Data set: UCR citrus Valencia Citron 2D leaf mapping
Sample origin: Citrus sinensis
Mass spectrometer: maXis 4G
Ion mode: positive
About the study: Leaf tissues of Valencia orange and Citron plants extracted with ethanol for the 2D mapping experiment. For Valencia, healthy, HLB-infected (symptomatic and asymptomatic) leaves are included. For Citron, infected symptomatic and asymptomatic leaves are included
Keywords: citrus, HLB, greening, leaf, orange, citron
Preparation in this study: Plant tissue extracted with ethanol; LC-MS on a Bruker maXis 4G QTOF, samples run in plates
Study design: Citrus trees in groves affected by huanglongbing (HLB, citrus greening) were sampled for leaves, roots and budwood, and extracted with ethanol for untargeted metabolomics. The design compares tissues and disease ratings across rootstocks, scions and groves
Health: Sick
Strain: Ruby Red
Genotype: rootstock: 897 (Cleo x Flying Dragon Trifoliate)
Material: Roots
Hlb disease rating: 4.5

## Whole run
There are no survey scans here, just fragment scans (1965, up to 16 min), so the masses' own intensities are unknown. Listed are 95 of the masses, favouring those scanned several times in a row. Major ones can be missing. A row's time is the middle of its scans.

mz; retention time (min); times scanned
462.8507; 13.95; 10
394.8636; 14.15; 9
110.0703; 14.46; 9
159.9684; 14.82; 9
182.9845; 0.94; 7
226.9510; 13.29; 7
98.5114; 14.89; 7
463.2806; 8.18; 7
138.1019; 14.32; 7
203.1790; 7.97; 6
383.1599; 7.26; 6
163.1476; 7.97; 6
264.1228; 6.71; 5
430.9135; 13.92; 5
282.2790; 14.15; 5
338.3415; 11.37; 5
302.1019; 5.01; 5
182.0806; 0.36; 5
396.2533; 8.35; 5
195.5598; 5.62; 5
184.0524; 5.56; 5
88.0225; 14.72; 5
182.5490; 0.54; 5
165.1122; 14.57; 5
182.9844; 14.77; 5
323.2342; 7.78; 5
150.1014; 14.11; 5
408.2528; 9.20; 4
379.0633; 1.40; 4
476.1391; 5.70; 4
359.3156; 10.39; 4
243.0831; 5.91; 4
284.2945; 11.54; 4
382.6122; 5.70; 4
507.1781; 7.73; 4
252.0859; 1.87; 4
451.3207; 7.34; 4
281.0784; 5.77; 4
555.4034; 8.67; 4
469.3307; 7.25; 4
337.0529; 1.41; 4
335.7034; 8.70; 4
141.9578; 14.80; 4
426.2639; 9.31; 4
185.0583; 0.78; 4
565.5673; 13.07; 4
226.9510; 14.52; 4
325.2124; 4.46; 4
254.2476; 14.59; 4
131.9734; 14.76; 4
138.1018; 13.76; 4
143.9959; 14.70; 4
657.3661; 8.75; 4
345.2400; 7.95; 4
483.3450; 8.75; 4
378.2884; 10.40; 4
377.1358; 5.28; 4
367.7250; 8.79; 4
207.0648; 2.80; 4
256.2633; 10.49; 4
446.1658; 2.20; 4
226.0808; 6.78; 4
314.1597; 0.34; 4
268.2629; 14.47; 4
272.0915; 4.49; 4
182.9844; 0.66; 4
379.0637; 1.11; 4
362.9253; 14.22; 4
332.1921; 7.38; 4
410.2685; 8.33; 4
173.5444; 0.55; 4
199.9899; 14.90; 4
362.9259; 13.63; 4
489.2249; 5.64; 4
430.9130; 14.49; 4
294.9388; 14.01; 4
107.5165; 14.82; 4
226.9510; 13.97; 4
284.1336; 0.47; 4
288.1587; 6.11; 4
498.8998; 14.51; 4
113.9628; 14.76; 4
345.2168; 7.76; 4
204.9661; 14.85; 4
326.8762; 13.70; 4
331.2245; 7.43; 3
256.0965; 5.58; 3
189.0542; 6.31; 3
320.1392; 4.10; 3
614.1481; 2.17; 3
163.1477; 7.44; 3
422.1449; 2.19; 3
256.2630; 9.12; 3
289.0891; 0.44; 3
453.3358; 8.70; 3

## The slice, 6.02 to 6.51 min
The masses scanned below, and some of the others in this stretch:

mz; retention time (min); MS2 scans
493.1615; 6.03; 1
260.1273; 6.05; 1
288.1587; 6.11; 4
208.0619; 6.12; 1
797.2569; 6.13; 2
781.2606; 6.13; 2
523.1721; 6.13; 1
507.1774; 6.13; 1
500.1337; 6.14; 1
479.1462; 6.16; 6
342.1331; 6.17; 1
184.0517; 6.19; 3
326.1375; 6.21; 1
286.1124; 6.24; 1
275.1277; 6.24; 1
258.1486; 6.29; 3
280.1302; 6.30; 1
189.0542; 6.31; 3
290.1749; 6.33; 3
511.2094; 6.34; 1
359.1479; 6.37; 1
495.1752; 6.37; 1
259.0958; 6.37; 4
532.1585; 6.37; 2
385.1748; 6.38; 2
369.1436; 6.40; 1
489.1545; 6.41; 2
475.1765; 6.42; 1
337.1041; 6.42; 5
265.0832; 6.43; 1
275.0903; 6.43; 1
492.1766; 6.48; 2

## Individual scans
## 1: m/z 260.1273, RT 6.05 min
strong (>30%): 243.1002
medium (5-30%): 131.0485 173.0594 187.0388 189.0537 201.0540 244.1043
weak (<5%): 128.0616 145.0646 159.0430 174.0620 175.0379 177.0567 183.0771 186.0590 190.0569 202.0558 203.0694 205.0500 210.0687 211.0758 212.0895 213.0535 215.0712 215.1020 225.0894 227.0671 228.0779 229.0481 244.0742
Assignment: The ion is C15H18NO3+. Class: Coumarins and derivatives.
Annotated peaks:
  m/z 131.0485 C9H7O+ (C6H11NO2 lost)
  m/z 173.0594 C11H9O2+ (C4H9NO lost)
  m/z 175.0379 C10H7O3+ (C5H11N lost)
  m/z 187.0388 C11H7O3+ (C4H11N lost)
  m/z 189.0537 C11H9O3+ (C4H9N lost)
  m/z 201.0540 C12H9O3+ (C3H9N lost)
  m/z 243.1002 C15H15O3+ (NH3 lost)

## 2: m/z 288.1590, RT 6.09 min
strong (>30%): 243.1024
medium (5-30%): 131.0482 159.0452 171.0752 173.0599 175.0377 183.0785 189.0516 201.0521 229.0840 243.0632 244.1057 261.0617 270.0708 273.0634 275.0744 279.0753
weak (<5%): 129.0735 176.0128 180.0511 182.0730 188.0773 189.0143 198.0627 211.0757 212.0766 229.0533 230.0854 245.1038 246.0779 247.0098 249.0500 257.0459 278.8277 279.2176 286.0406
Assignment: The ion is C17H22NO3+. A better scan would help confirm this.
Annotated peaks:
  m/z 131.0482 C9H7O+ (C8H15NO2 lost)
  m/z 159.0452 C10H7O2+ (C7H15NO lost)
  m/z 173.0599 C11H9O2+ (C6H13NO lost)
  m/z 175.0377 C10H7O3+ (C7H15N lost)
  m/z 183.0785 C13H11O+ (C4H11NO2 lost)
  m/z 229.0840 C14H13O3+ (C3H9N lost)
  m/z 243.1024 C15H15O3+ (C2H7N lost)

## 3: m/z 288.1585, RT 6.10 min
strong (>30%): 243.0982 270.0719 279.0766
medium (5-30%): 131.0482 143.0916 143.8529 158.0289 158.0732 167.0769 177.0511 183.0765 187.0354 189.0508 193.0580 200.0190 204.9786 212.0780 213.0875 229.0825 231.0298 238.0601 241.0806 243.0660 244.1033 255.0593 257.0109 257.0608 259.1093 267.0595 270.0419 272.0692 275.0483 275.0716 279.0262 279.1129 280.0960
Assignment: The ion is C17H22NO3+. A better scan would help confirm this. Some main peaks are unassigned, so the spectrum may be mixed.

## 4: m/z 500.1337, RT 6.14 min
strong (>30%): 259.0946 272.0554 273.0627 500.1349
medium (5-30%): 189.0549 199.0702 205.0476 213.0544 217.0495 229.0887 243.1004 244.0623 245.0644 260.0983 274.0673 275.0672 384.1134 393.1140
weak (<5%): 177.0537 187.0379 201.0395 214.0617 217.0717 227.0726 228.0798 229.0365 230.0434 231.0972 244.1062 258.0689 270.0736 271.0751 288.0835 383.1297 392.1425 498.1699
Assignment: Likely formula C28H21NO8 ([M+H]+, ion C28H22NO8+). Class: Quinolines and derivatives.
Annotated peaks:
  m/z 189.0549 C11H9O3+
  m/z 205.0476 C11H9O4+
  m/z 213.0544 C13H9O3+
  m/z 217.0495 C12H9O4+
  m/z 230.0434 C12H8NO4+
  m/z 243.1004 C15H15O3+
  m/z 244.0623 C13H10NO4+
  m/z 259.0946 C15H15O4+
  m/z 271.0751 C19H11O2+
  m/z 272.0554 C14H10NO5+
  m/z 393.1140 C26H17O4+ (C2H5NO4 lost)
  m/z 500.1349 C28H22NO8+ precursor
Structure candidates for C28H21NO8 [M+H]+, most likely first:
  6% COc1cc(O)c2c(=O)c3ccc(O)c(OC4=CC(C)(C)Oc5ccc6ccc(=O)oc6c54)c3[nH]c2c1 (in silico)
  4% Cn1c2cc(O)cc(O)c2c(=O)c2ccc3c(c21)OCC(C)(C=Cc1c(O)ccc2ccc(=O)oc12)O3 (in silico)
  90% none of these

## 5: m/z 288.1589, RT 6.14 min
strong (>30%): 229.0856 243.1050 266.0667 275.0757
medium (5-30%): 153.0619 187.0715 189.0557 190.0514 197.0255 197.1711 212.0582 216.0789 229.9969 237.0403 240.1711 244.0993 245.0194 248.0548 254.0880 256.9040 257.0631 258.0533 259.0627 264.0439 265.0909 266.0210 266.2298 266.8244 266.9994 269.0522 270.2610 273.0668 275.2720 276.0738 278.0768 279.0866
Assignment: The ion is C17H22NO3+. A better scan would help confirm this. Some main peaks are unassigned, so the spectrum may be mixed.

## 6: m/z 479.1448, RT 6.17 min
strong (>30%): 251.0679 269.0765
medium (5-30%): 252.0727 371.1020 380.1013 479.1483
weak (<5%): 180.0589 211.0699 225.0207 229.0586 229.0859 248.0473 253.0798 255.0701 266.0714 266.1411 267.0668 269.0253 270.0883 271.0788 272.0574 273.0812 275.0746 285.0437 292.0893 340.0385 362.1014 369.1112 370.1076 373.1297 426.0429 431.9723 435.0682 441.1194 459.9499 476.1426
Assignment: The ion is C28H24NaO6+.
Annotated peaks:
  m/z 229.0859 C14H13O3+
  m/z 269.0765 C14H14NaO4+
  m/z 371.1020 C25H16NaO2+ (C3H8O4 lost)
  m/z 479.1483 C28H24NaO6+ precursor

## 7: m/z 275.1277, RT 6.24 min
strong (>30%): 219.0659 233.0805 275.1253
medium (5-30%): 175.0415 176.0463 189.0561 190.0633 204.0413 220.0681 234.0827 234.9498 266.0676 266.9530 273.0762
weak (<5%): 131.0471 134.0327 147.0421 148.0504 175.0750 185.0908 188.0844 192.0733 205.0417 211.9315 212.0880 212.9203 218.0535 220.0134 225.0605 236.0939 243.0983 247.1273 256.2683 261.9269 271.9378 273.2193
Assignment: Likely formula C16H18O4 ([M+H]+, ion C16H19O4+). Class: Coumarins and derivatives.
Annotated peaks:
  m/z 175.0750 C11H11O2+ (C5H8O2 lost)
  m/z 189.0561 C11H9O3+ (C5H10O lost)
  m/z 219.0659 C12H11O4+ (C4H8 lost)
  m/z 233.0805 C13H13O4+ (C3H6 lost)
  m/z 275.1253 C16H19O4+ precursor
Structure candidates for C16H18O4 [M+H]+, most likely first:
  20% C=CC(C)(C)c1cc2ccc(OC)c(OC)c2oc1=O
  4% Rutacultin, C=CC(C)(C)c1cc2cc(OC)c(OC)cc2oc1=O
  76% none of these

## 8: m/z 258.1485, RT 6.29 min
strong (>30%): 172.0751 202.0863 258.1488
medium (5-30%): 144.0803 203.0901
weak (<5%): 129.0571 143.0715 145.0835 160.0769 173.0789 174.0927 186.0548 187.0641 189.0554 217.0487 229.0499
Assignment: Likely formula C16H19NO2 ([M+H]+, ion C16H20NO2+). Class: Quinolines and derivatives.
Annotated peaks:
  m/z 144.0803 C10H10N+ (C6H10O2 lost)
  m/z 172.0751 C11H10NO+ (C5H10O lost)
  m/z 202.0863 C12H12NO2+ (C4H8 lost)
  m/z 258.1488 C16H20NO2+ precursor
Structure candidates for C16H19NO2 [M+H]+, most likely first:
  31% 4-methoxy-1-methyl-3-(3-methylbut-2-enyl)quinolin-2-one, COc1c(CC=C(C)C)c(=O)n(C)c2ccccc12
  69% none of these

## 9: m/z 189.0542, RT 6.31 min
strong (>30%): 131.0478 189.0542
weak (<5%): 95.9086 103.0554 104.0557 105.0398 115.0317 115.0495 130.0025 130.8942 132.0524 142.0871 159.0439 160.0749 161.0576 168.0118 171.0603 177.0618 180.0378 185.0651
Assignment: Likely formula C11H8O3 ([M+H]+, ion C11H9O3+). A better scan would help confirm this.
Annotated peaks:
  m/z 131.0478 C9H7O+ (C2H2O2 lost)
  m/z 159.0439 C10H7O2+ (CH2O lost)
  m/z 189.0542 C11H9O3+ precursor

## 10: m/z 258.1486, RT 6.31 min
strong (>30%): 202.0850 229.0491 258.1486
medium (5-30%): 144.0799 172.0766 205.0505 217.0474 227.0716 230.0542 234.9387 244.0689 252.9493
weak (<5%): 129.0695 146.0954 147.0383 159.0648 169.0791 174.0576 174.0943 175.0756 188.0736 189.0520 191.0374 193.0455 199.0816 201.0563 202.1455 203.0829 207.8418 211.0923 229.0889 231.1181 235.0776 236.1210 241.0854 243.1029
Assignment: Tentative composition C16H20NO2+. A better scan would help confirm this.
Annotated peaks:
  m/z 144.0799 C10H10N+ (C6H10O2 lost)
  m/z 172.0766 C11H10NO+ (C5H10O lost)
  m/z 202.0850 C12H12NO2+ (C4H8 lost)
  m/z 258.1486 C16H20NO2+ precursor

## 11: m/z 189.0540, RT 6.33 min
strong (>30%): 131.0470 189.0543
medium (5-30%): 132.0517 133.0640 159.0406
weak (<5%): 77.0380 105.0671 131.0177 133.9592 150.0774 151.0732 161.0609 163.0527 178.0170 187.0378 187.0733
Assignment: The ion is C11H9O3+. A better scan would help confirm this.

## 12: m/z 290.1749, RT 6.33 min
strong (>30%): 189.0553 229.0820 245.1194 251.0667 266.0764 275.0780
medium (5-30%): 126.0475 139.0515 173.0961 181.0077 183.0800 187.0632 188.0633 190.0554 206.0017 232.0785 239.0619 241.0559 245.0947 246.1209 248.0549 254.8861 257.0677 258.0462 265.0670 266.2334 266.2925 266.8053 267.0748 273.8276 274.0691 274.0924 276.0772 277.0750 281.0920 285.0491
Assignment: Tentative composition C17H24NO3+. Some main peaks are unassigned, so the spectrum may be mixed.

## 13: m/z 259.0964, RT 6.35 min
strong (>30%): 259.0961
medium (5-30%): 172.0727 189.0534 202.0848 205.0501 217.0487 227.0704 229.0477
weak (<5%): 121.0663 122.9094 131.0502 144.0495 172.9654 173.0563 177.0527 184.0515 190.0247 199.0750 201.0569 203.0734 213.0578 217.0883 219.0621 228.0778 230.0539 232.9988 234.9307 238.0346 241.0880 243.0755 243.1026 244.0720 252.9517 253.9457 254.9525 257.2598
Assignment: The ion is C15H15O4+.

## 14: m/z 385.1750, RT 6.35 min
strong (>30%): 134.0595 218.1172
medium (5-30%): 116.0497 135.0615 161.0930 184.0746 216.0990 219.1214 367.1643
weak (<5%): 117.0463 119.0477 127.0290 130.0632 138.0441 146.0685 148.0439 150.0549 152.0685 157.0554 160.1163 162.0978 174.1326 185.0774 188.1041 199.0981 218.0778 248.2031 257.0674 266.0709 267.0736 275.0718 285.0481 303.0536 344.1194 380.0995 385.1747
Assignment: Likely formula C21H24N2O5 ([M+H]+, ion C21H25N2O5+).
Annotated peaks:
  m/z 116.0497 C8H6N+
  m/z 134.0595 C8H8NO+
  m/z 150.0549 C8H8NO2+
  m/z 161.0930 C6H13N2O3+
  m/z 184.0746 C12H10NO+
  m/z 218.1172 C13H16NO2+ (C8H9NO3 lost)
  m/z 367.1643 C21H23N2O4+ (H2O lost)
  m/z 385.1747 C21H25N2O5+ precursor

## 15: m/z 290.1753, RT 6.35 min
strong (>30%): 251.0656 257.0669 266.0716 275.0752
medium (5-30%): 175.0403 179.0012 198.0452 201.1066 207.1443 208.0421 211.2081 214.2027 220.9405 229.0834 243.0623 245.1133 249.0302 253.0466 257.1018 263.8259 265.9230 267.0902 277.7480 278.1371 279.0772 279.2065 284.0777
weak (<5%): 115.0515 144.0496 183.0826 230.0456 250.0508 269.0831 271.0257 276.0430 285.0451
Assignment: The ion is C17H24NO3+. A better scan would help confirm this. Some main peaks are unassigned, so the spectrum may be mixed.

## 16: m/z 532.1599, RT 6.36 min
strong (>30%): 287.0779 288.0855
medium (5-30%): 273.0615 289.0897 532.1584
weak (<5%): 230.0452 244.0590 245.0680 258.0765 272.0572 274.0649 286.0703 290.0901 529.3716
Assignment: Tentative composition C29H26NO9+. Class: Quinolines and derivatives.
Annotated peaks:
  m/z 273.0615 C11H13O8+
  m/z 288.0855 C15H14NO5+
  m/z 532.1584 C29H26NO9+ precursor

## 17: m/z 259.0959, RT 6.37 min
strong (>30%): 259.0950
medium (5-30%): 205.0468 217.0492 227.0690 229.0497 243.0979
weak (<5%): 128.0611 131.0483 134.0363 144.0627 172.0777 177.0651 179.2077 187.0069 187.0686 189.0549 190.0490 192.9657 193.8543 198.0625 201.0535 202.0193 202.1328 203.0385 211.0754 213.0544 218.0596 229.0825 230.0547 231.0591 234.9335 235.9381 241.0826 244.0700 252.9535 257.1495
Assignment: The ion is C15H15O4+.

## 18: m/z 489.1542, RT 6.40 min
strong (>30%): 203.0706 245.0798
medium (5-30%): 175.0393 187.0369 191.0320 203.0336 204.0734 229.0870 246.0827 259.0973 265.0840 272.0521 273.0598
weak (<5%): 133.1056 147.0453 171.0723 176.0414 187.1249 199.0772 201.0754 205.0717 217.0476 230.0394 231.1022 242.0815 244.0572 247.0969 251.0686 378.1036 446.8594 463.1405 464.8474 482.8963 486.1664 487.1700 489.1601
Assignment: The ion is C28H25O8+. Class: Coumarins and derivatives.
Annotated peaks:
  m/z 175.0393 C10H7O3+
  m/z 191.0320 C10H7O4+
  m/z 203.0336 C11H7O4+
  m/z 203.0706 C12H11O3+
  m/z 229.0870 C14H13O3+
  m/z 245.0798 C14H13O4+
  m/z 259.0973 C15H15O4+
  m/z 265.0840 C17H13O3+
  m/z 273.0598 C11H13O8+

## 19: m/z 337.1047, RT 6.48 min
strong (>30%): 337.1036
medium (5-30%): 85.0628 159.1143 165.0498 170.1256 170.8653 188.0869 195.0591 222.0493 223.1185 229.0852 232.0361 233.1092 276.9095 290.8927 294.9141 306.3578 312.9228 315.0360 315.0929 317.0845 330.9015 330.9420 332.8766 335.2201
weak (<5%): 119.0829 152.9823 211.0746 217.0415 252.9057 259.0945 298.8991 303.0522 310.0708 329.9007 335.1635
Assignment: Tentative composition C18H18NaO5+. This ion alone may not settle the call.

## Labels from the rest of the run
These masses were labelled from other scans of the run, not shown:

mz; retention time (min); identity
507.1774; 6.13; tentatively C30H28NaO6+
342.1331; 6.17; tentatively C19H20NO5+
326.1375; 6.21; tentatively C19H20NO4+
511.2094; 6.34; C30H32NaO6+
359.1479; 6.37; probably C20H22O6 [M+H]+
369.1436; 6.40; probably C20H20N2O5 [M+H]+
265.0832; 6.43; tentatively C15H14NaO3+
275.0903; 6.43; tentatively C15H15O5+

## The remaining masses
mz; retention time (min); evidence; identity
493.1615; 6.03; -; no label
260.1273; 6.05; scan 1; C15H18NO3+
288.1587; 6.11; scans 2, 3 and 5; probably C17H22NO3+
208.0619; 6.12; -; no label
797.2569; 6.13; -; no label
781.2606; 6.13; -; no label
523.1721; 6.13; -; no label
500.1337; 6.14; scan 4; probably C28H21NO8 [M+H]+
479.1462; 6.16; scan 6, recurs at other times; C28H24NaO6+ (perhaps background, or a peak's tail)
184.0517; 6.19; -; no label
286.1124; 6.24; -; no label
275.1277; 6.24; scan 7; probably C16H18O4 [M+H]+
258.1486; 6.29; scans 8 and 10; probably C16H19NO2 [M+H]+
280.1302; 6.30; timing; probably [M+Na]+ of the molecule that gives 258.1486 (C16H19NO2)
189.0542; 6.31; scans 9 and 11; probably C11H8O3 [M+H]+
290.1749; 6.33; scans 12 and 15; tentatively C17H24NO3+ (the spectrum may be mixed)
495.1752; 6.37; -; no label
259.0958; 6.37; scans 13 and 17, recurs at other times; probably C15H15O4+ (perhaps background, or a peak's tail)
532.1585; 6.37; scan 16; tentatively C29H26NO9+
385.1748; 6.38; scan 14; probably C21H24N2O5 [M+H]+
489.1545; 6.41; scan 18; C28H25O8+
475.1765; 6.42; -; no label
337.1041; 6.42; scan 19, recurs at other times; tentatively C18H18NaO5+ (perhaps background, or a peak's tail)
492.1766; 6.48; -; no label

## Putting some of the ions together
- At 6.29 min, 2 masses probably come from one molecule, C16H19NO2: 258.1486 [M+H]+ and 280.1302 [M+Na]+.